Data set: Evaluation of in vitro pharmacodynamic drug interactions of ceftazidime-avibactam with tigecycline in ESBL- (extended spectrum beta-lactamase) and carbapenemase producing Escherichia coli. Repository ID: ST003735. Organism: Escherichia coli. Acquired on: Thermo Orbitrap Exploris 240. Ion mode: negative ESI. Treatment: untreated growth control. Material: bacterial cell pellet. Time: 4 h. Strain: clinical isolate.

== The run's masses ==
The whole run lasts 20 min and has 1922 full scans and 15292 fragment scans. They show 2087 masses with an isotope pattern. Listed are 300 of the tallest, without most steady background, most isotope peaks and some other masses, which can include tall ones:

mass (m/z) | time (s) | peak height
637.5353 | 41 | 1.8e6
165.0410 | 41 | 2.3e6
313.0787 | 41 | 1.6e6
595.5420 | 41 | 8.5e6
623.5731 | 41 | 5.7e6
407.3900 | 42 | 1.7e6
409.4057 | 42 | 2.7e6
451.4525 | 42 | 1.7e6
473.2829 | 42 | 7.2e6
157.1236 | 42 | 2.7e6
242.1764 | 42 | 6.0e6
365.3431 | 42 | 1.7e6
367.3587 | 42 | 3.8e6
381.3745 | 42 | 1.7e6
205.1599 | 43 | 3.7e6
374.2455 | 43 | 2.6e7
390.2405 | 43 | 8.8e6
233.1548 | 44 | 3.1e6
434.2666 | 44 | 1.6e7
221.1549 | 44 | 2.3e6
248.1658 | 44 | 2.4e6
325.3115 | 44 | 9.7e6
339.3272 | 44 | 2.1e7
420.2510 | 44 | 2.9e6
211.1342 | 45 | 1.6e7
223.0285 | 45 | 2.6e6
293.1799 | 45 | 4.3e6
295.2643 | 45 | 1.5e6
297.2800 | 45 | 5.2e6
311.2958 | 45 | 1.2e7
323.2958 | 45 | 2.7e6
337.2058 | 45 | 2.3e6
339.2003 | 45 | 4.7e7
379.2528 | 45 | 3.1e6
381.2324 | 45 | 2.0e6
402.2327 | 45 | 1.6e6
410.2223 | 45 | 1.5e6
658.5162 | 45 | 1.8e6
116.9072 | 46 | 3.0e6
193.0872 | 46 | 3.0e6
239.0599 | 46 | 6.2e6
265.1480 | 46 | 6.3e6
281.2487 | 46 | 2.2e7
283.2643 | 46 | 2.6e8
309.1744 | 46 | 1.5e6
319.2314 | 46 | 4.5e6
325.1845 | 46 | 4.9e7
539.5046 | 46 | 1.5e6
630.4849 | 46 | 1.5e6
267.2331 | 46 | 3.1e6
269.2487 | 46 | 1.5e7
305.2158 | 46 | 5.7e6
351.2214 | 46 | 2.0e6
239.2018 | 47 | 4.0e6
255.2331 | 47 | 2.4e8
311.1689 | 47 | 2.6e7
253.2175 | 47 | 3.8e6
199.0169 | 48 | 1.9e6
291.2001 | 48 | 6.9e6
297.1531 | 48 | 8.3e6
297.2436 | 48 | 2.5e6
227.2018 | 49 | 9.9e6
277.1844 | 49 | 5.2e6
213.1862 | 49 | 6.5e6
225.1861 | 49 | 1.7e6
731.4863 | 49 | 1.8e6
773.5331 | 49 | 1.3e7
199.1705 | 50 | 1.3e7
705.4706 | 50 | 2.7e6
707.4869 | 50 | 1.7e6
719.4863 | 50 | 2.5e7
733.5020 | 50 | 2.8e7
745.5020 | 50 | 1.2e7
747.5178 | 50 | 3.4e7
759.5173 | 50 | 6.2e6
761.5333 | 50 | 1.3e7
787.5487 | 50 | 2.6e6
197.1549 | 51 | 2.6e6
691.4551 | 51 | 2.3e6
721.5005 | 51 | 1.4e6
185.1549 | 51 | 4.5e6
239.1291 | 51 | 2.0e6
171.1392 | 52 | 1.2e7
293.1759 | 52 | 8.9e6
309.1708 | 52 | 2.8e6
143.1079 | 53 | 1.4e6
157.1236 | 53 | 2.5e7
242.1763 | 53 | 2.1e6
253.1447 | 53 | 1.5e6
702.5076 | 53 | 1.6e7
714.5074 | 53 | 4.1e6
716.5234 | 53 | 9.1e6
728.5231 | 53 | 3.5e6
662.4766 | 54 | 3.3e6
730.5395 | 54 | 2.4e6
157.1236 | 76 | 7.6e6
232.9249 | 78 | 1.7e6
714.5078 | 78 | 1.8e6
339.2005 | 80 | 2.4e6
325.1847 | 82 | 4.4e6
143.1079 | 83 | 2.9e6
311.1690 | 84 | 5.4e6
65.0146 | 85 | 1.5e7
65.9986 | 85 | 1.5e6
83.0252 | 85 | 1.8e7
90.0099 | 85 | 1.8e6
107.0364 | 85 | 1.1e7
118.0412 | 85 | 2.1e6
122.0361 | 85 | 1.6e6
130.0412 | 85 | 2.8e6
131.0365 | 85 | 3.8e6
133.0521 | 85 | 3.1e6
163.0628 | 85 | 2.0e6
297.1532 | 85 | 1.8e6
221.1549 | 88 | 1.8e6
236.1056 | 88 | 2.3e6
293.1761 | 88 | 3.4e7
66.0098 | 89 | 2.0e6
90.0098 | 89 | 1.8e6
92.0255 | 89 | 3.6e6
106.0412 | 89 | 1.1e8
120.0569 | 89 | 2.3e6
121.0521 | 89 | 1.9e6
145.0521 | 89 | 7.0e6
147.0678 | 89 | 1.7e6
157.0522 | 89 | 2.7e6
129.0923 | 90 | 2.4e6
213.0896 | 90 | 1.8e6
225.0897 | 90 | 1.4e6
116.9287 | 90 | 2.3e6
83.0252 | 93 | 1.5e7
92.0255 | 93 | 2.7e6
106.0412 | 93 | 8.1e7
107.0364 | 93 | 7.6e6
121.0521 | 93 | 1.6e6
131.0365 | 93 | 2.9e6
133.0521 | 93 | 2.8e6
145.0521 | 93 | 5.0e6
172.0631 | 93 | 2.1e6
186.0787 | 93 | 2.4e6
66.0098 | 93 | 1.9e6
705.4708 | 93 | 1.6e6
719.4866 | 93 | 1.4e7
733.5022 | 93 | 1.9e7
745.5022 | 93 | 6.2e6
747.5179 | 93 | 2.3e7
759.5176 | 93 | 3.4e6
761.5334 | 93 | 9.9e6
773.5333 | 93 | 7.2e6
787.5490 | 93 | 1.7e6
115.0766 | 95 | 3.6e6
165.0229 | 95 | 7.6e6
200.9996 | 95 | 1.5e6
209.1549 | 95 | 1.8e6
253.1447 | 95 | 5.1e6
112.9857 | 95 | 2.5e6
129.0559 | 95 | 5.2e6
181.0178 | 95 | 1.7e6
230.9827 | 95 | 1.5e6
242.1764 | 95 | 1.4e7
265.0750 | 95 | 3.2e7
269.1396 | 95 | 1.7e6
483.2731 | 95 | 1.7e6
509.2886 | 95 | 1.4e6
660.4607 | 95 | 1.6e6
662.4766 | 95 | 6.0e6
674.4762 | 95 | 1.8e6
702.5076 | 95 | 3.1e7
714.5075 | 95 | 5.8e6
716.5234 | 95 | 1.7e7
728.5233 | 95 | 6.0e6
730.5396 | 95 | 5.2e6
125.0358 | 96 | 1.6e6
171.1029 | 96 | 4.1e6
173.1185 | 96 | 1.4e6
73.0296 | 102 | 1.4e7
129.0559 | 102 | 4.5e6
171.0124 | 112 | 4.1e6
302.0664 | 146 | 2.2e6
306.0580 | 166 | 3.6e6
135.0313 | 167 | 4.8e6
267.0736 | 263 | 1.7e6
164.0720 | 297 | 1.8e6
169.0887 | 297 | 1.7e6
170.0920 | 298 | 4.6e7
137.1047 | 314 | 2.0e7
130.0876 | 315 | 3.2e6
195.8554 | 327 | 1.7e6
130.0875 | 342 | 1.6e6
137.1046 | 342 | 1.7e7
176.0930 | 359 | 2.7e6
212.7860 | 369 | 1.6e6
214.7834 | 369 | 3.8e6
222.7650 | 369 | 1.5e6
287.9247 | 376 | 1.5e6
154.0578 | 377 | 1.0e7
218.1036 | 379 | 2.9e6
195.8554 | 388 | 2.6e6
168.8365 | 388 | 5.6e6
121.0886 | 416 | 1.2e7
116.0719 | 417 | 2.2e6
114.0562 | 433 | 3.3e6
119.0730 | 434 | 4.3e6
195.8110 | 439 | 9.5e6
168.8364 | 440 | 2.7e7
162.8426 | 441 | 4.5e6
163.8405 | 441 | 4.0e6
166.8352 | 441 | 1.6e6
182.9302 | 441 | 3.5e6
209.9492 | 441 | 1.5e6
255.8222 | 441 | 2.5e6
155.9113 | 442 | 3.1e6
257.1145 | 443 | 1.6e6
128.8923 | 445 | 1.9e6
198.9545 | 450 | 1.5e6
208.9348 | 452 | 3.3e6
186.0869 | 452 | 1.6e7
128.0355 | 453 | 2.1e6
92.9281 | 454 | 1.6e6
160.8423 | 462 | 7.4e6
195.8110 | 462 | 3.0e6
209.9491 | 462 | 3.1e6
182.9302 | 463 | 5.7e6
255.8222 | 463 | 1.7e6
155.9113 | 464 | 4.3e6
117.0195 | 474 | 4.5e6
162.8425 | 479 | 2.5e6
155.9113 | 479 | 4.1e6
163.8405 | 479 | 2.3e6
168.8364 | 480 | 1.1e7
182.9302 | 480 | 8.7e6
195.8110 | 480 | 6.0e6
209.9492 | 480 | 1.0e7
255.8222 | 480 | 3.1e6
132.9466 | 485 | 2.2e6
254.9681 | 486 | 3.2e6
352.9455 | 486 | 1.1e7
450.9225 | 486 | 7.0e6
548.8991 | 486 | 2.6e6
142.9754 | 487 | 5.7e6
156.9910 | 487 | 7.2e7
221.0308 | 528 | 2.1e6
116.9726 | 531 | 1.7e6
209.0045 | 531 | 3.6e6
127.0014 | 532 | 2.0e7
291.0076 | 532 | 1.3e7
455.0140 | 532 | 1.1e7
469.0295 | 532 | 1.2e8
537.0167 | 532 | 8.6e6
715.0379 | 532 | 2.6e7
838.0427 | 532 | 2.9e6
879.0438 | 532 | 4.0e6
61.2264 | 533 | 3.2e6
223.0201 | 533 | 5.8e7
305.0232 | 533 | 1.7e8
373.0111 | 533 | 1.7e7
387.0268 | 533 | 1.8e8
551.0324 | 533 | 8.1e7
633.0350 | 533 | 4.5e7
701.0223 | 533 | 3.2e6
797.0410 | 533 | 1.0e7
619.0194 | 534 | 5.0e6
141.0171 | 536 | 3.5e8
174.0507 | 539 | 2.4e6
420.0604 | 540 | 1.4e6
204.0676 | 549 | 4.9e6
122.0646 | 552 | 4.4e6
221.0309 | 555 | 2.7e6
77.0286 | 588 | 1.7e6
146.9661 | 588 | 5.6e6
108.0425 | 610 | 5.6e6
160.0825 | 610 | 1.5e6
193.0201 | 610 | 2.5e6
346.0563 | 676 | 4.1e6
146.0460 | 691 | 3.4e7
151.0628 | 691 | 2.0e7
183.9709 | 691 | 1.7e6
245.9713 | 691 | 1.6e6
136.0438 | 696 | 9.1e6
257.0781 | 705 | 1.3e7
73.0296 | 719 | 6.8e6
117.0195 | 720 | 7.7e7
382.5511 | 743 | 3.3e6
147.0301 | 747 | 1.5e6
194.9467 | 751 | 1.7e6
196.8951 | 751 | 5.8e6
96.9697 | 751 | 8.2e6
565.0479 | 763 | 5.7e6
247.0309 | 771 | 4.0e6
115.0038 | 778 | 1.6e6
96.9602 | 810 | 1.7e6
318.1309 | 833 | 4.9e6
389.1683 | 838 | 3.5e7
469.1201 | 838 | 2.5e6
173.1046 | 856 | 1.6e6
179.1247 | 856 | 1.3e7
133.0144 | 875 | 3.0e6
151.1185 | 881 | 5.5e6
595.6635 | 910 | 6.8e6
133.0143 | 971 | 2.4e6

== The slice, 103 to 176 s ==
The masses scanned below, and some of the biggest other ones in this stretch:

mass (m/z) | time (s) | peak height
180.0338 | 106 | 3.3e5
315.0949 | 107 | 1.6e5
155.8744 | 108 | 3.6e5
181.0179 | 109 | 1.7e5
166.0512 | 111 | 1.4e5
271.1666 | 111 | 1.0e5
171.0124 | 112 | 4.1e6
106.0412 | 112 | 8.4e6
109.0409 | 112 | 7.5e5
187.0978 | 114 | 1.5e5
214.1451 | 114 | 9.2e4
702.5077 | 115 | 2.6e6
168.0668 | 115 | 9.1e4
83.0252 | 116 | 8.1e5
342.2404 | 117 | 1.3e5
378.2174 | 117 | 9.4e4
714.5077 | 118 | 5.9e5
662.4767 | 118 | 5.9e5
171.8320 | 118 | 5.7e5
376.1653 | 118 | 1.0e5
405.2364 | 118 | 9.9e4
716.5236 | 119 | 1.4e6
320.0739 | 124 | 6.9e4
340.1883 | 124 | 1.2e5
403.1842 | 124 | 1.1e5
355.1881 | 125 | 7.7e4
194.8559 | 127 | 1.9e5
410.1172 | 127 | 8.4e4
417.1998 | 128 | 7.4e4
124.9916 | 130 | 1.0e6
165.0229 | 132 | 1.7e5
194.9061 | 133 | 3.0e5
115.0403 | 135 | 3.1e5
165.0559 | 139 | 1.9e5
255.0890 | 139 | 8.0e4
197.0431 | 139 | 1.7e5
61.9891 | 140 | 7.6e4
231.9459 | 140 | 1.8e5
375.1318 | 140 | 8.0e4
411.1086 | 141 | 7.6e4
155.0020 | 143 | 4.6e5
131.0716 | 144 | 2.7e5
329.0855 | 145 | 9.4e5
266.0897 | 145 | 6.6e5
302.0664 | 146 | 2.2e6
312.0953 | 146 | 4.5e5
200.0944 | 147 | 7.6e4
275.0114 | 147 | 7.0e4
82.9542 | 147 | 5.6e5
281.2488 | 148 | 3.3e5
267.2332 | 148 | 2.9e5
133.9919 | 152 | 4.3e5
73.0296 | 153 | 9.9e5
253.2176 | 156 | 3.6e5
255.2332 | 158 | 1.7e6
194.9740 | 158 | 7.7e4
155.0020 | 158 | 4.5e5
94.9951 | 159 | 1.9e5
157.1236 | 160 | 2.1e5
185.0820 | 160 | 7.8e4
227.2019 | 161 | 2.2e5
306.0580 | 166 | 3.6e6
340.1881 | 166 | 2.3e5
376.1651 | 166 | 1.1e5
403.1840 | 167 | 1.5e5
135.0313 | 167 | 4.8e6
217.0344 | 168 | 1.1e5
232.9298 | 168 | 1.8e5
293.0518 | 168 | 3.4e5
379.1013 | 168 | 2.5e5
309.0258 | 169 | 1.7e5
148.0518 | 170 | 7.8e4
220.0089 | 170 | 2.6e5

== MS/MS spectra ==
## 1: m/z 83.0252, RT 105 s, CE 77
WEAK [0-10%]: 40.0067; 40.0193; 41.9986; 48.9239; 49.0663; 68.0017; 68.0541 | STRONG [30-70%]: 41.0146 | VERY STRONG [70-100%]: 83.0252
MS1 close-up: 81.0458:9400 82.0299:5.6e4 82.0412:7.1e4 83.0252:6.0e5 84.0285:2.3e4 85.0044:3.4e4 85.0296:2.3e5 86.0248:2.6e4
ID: Ion formula C3H3N2O-; adduct and structure open. Estimated probability 1.00.
Peak assignments:
- m/z 40.0193 C2H2N- loss of HNCO
- m/z 41.9986 CNO- loss of C2H3N
- m/z 68.0017 C2N2O-•
- m/z 83.0252 C3H3N2O- precursor

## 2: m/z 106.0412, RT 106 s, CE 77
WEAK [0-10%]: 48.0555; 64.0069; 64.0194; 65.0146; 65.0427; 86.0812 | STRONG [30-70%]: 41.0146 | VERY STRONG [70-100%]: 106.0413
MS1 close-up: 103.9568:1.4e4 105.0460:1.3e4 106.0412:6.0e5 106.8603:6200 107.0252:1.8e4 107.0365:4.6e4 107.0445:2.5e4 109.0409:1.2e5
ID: Ion formula C5H4N3-; adduct and structure open. Estimated probability 1.00.
Peak assignments:
- m/z 64.0194 C4H2N- loss of CH2N2
- m/z 65.0146 C3HN2- loss of C2H3N
- m/z 106.0413 C5H4N3- precursor

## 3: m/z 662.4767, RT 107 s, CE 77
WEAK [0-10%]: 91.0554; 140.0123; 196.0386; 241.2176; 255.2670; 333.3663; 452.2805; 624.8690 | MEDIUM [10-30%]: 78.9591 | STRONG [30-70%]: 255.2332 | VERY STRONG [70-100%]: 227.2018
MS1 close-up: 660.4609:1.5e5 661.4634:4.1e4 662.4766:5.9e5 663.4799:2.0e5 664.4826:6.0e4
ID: Level 3: PE 14:0_16:0 | C35H70NO8P | [M-H]-. The spectrum gives chain length, not branching or attachment site.
Peak assignments:
- m/z 78.9591 O3P-
- m/z 227.2018 C14H27O2-
- m/z 255.2332 C16H31O2-

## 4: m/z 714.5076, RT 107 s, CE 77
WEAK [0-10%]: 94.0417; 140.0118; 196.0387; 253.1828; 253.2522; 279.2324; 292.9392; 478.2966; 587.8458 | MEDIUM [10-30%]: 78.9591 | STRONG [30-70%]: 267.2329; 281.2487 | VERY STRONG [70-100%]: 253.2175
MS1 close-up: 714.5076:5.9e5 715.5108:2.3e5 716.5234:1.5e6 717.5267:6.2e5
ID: [M-H]- of PE 34:2, C39H74NO8P (rule-based lipid annotation).
Peak assignments:
- m/z 78.9591 O3P-
- m/z 140.0118 C2H7NO4P-
- m/z 196.0387 C5H11NO5P-
- m/z 253.2175 C16H29O2-
- m/z 267.2329 C17H31O2-
- m/z 281.2487 C18H33O2-

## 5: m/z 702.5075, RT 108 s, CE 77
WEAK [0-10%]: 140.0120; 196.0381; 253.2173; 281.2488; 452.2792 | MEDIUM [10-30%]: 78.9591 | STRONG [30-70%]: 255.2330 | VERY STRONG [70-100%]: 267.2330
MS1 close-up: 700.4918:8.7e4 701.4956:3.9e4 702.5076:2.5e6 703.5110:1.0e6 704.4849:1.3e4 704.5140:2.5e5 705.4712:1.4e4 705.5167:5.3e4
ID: PE 16:0_17:1, C38H74NO8P, [M-H]-; phosphatidylethanolamine by its class-specific fragments.
Peak assignments:
- m/z 78.9591 O3P-
- m/z 140.0120 C2H7NO4P-
- m/z 255.2330 C16H31O2-
- m/z 267.2330 C17H31O2-

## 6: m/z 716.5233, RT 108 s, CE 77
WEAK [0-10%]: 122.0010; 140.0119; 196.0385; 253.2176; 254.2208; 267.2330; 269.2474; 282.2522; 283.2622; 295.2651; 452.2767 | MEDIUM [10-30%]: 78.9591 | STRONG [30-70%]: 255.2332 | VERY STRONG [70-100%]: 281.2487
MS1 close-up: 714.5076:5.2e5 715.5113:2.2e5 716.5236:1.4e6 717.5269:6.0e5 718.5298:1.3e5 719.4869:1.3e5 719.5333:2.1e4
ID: Level 3: PE 16:0_18:1 | C39H76NO8P | [M-H]-.
Peak assignments:
- m/z 78.9591 O3P-
- m/z 140.0119 C2H7NO4P-
- m/z 253.2176 C16H29O2-
- m/z 255.2332 C16H31O2-
- m/z 267.2330 C17H31O2-
- m/z 281.2487 C18H33O2-

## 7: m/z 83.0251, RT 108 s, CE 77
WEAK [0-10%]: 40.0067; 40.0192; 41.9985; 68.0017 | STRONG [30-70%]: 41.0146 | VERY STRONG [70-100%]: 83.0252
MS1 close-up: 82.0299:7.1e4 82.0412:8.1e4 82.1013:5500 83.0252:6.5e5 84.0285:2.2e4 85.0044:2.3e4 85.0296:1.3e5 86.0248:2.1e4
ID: Ion formula C3H3N2O-; adduct and structure open. Estimated probability 1.00.
Peak assignments:
- m/z 40.0192 C2H2N- loss of HNCO
- m/z 41.9985 CNO- loss of C2H3N
- m/z 68.0017 C2N2O-•
- m/z 83.0252 C3H3N2O- precursor

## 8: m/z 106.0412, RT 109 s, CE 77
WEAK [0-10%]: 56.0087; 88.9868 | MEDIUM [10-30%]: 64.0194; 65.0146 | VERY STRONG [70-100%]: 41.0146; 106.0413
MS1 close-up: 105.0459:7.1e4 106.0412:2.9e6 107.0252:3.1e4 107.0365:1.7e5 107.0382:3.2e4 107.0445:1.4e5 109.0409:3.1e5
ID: Ion formula C5H4N3-; adduct and structure open. Estimated probability 1.00.
Peak assignments:
- m/z 64.0194 C4H2N- loss of CH2N2
- m/z 65.0146 C3HN2- loss of C2H3N
- m/z 106.0413 C5H4N3- precursor

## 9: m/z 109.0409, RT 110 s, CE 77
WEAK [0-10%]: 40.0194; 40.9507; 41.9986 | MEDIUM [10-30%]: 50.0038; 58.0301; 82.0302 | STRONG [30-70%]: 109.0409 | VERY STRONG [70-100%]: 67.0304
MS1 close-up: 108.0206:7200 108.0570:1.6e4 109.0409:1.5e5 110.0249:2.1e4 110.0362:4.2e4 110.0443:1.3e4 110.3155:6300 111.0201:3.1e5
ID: C5H5N2O-; most likely C5H6N2O as [M-H]-. No structure assigned. Estimated probability 0.99.
Peak assignments:
- m/z 40.0194 C2H2N- loss of C3H3NO
- m/z 41.9986 CNO- loss of C4H5N
- m/z 50.0038 C3N- loss of C2H5NO
- m/z 67.0304 C3H3N2- loss of C2H2O
- m/z 82.0302 C4H4NO- loss of HCN
- m/z 109.0409 C5H5N2O- precursor
Structure candidates for C5H6N2O [M-H]-, most likely first:
- N-[(Z)-2-cyanoethenyl]acetamide, CC(=O)NC=CC#N, p=31%
- N-(1-cyanoethenyl)acetamide, C=C(C#N)NC(C)=O, p=8%
- not listed, p=61%

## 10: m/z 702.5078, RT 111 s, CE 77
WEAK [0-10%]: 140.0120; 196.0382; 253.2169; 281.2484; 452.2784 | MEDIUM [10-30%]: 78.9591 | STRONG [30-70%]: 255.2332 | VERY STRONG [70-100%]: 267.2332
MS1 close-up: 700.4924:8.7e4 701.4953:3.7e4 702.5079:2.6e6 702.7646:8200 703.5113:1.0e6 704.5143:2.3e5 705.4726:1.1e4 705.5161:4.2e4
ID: phosphatidylethanolamine; PE 16:0_17:1; C38H74NO8P; [M-H]-.
Peak assignments:
- m/z 78.9591 O3P-
- m/z 140.0120 C2H7NO4P-
- m/z 255.2332 C16H31O2-
- m/z 267.2332 C17H31O2-

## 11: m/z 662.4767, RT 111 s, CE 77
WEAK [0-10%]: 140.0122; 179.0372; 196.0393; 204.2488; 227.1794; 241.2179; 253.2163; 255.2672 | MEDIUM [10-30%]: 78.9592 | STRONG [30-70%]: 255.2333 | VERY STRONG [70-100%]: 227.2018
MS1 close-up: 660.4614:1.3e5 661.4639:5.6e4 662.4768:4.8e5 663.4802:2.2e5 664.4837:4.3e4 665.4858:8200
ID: PE 14:0_16:0, C35H70NO8P, [M-H]-; phosphatidylethanolamine by its class-specific fragments.
Peak assignments:
- m/z 78.9592 O3P-
- m/z 227.2018 C14H27O2-
- m/z 255.2333 C16H31O2-

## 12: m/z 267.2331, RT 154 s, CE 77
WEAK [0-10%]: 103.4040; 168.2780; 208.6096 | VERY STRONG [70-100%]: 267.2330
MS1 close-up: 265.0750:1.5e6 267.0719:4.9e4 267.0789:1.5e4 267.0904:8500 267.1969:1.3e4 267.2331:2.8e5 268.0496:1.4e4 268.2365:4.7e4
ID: Best ion formula, uncertain: C17H31O2-. This scan alone may not settle the call.

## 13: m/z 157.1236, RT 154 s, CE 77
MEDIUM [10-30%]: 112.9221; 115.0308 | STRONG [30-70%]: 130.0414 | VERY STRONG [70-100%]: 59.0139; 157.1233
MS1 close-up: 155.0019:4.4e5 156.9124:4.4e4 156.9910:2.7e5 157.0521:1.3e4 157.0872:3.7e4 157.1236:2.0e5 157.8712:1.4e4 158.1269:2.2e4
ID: C9H17O2-; most likely C9H18O2 as [M-H]-. No structure assigned. Estimated probability 0.98.
Peak assignments:
- m/z 59.0139 C2H3O2- loss of C7H14
- m/z 157.1233 C9H17O2- precursor
Structure candidates for C9H18O2 [M-H]-, most likely first:
- 3,5,5-trimethyl-hexanoic acid, CC(CC(=O)O)CC(C)(C)C, p=33%
- Heptyl acetate, CCCCCCCOC(C)=O, p=3%
- not listed, p=64%

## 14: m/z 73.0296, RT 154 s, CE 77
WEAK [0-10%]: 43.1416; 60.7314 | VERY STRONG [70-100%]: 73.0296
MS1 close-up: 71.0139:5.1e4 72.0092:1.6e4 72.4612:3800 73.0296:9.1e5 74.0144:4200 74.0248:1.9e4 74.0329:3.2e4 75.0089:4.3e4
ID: Ion formula C3H5O2-; adduct and structure open. This scan alone may not settle the call.

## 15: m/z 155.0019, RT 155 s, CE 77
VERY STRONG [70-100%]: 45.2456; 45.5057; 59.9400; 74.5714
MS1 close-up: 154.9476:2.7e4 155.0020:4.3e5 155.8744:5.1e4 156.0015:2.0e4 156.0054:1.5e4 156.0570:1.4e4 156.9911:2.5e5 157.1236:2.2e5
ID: Best ion formula, uncertain: C3H7O5S-. This scan alone may not settle the call. Some main peaks are unassigned, so the spectrum may be mixed.

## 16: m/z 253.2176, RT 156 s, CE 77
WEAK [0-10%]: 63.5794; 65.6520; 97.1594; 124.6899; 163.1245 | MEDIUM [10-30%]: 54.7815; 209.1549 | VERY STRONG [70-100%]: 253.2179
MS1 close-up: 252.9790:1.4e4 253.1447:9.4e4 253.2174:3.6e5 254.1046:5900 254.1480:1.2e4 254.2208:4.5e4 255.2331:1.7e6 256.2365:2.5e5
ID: Ion formula C16H29O2-; adduct and structure open. This scan alone may not settle the call.

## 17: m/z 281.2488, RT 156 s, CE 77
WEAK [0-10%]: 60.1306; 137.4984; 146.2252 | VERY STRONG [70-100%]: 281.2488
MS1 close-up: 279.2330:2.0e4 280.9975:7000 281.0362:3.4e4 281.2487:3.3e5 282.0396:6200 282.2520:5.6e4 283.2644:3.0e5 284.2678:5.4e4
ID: Ion formula C18H33O2-; adduct and structure open. This scan alone may not settle the call.

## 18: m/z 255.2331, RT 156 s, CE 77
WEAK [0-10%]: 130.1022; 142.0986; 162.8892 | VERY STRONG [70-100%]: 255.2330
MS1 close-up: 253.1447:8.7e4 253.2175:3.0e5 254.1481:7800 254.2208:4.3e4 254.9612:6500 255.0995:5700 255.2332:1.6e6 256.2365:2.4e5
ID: Ion formula C16H31O2-; adduct and structure open. May be an in-source fragment.

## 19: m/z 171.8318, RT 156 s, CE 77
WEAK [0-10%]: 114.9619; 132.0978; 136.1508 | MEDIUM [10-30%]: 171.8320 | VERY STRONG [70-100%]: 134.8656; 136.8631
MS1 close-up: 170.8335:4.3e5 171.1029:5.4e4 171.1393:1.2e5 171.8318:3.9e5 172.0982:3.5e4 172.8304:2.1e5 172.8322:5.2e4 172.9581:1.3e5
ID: Likely inorganic or metal-containing ion. This scan alone may not settle the call. Estimated probability 0.78.

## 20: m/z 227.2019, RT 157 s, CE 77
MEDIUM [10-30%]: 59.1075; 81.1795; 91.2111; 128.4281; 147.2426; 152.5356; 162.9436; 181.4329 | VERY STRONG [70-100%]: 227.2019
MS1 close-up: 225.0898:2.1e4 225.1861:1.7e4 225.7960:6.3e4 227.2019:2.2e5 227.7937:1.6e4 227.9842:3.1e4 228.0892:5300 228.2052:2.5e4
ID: Ion formula C14H27O2-; adduct and structure open. This scan alone may not settle the call.

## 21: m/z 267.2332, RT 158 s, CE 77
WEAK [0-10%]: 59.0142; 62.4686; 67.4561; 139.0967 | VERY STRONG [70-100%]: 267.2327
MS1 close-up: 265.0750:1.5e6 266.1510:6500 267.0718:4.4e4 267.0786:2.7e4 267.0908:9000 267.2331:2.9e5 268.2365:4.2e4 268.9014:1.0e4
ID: Best ion formula, uncertain: C17H31O2-. This scan alone may not settle the call.

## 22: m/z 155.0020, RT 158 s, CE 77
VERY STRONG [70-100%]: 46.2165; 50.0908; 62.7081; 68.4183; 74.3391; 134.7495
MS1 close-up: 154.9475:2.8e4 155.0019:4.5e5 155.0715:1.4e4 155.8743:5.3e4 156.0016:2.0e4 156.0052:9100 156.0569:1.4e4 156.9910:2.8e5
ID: Best ion formula, uncertain: C3H7O5S-. This scan alone may not settle the call. Some main peaks are unassigned, so the spectrum may be mixed.

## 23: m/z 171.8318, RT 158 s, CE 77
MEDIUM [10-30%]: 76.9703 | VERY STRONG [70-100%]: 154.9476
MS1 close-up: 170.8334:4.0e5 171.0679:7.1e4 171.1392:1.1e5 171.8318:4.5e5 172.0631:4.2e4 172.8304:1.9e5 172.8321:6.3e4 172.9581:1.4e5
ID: Likely inorganic or metal-containing ion. This scan alone may not settle the call. Estimated probability 0.78.

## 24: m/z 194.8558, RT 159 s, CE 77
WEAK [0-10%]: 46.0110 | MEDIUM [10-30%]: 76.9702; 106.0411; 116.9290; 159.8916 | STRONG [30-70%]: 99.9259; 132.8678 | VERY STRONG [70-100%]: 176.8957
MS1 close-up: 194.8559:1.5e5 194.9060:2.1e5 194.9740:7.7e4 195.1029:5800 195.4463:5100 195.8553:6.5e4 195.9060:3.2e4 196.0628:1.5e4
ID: Likely inorganic or metal-containing ion. Estimated probability 0.80. The spectrum may be mixed.

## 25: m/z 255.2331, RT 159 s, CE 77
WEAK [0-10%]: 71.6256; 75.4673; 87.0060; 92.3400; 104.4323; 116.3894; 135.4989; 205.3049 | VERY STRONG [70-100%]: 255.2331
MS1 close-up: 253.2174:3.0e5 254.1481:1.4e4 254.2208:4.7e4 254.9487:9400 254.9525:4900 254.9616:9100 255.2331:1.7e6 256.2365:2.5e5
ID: Ion formula C16H31O2-; adduct and structure open. This scan alone may not settle the call.

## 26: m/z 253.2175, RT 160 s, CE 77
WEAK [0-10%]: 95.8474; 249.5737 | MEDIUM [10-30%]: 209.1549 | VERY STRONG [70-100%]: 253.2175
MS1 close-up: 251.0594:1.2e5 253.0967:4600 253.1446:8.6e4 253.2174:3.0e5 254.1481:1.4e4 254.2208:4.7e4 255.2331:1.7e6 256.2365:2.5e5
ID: C16H29O2-; most likely C16H30O2 as [M-H]-. No structure assigned. This scan alone may not settle the call. Estimated probability 0.78.
Peak assignments:
- m/z 209.1549 C13H21O2- loss of C3H8
- m/z 253.2175 C16H29O2- precursor

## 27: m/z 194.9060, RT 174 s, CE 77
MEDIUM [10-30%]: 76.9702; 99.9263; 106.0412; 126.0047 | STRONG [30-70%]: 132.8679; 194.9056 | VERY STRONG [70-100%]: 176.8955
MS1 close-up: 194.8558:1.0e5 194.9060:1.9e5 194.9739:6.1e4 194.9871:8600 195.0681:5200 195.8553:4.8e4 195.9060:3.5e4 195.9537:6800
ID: Likely inorganic or metal-containing ion. Estimated probability 0.80.

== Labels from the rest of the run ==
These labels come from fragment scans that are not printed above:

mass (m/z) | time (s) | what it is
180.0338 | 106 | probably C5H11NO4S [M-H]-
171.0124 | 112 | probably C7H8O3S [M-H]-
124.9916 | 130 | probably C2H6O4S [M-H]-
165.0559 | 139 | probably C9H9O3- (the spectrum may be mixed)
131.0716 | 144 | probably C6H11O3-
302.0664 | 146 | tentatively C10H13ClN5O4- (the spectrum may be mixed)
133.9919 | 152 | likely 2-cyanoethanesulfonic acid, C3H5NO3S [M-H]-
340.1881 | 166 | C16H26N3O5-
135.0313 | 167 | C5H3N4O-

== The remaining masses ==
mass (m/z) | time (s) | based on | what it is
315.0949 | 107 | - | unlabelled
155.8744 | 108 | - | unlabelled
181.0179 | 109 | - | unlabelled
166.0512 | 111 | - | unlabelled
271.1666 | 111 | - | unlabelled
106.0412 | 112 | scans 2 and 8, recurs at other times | C5H4N3- (perhaps background, or a peak's tail)
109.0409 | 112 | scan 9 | probably C5H6N2O [M-H]-
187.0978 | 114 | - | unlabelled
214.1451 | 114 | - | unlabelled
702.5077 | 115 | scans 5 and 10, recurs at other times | PE 16:0_17:1, C38H74NO8P [M-H]- (perhaps background, or a peak's tail)
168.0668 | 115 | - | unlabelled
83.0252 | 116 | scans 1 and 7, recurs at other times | C3H3N2O- (perhaps background, or a peak's tail)
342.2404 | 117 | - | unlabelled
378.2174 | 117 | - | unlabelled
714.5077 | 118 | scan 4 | PE 34:2, C39H74NO8P [M-H]-
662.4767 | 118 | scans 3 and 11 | PE 14:0_16:0, C35H70NO8P [M-H]-
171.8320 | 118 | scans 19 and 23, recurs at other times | probably an inorganic or metal-containing ion (perhaps background, or a peak's tail)
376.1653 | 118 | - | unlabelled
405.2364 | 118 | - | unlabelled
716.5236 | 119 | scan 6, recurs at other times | PE 16:0_18:1, C39H76NO8P [M-H]- (perhaps background, or a peak's tail)
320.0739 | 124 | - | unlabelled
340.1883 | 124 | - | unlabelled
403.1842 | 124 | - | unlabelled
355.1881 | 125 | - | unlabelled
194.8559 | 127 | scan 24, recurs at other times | probably an inorganic or metal-containing ion (perhaps background, or a peak's tail)
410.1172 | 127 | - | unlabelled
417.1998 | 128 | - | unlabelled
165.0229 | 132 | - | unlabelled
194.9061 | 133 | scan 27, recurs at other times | probably an inorganic or metal-containing ion (perhaps background, or a peak's tail)
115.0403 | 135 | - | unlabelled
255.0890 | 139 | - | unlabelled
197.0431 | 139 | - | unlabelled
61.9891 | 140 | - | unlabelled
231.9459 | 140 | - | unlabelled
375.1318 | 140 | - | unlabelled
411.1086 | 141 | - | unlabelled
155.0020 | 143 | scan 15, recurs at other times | tentatively C3H7O5S- (the spectrum may be mixed) (perhaps background, or a peak's tail)
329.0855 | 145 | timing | probably [M+NO3]- of the molecule that gives 302.0664 (tentatively C10H13N5O4)
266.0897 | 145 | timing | probably [M-H]- of the molecule that gives 302.0664 (tentatively C10H13N5O4)
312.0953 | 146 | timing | probably [M+HCOO]- of the molecule that gives 302.0664 (tentatively C10H13N5O4)
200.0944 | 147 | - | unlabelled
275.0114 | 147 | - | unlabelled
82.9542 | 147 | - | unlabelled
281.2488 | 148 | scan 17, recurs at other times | probably C18H33O2- (perhaps background, or a peak's tail)
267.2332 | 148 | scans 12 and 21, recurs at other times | tentatively C17H31O2- (perhaps background, or a peak's tail)
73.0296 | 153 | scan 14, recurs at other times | probably C3H5O2- (perhaps background, or a peak's tail)
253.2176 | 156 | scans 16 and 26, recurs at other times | probably C16H30O2 [M-H]- (perhaps background, or a peak's tail)
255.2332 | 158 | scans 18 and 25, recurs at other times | probably C16H31O2- (perhaps background, or a peak's tail)
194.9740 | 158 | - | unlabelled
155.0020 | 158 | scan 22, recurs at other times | tentatively C3H7O5S- (the spectrum may be mixed) (perhaps background, or a peak's tail)
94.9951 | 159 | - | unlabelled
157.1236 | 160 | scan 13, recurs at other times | probably C9H18O2 [M-H]- (perhaps background, or a peak's tail)
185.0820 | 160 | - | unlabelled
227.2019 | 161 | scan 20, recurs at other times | probably C14H27O2- (perhaps background, or a peak's tail)
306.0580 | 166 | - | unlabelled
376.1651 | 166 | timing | probably [M+Cl]- of the molecule that gives 340.1881 (C16H27N3O5)
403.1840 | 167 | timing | probably [M+NO3]- of the molecule that gives 340.1881 (C16H27N3O5)
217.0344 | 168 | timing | probably [M-H+CH3COONa]- of the molecule that gives 135.0313 (C5H4N4O)
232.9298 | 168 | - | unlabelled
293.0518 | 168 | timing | probably [2M+Na-2H]- of the molecule that gives 135.0313 (C5H4N4O)
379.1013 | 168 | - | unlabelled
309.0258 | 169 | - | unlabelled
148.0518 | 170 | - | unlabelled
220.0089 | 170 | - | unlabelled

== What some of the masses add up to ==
- At 146 s, 4 masses probably come from one molecule, C10H13N5O4: 302.0664 [M+Cl]-, 266.0897 [M-H]-, 312.0953 [M+HCOO]- and 329.0855 [M+NO3]-.
- At 166 s, 3 masses probably come from one molecule, C16H27N3O5: 340.1881 [M-H]-, 376.1651 [M+Cl]- and 403.1840 [M+NO3]-.
- At 167 s, 3 masses probably come from one molecule, C5H4N4O: 135.0313 [M-H]-, 217.0344 [M-H+CH3COONa]- and 293.0518 [2M+Na-2H]-.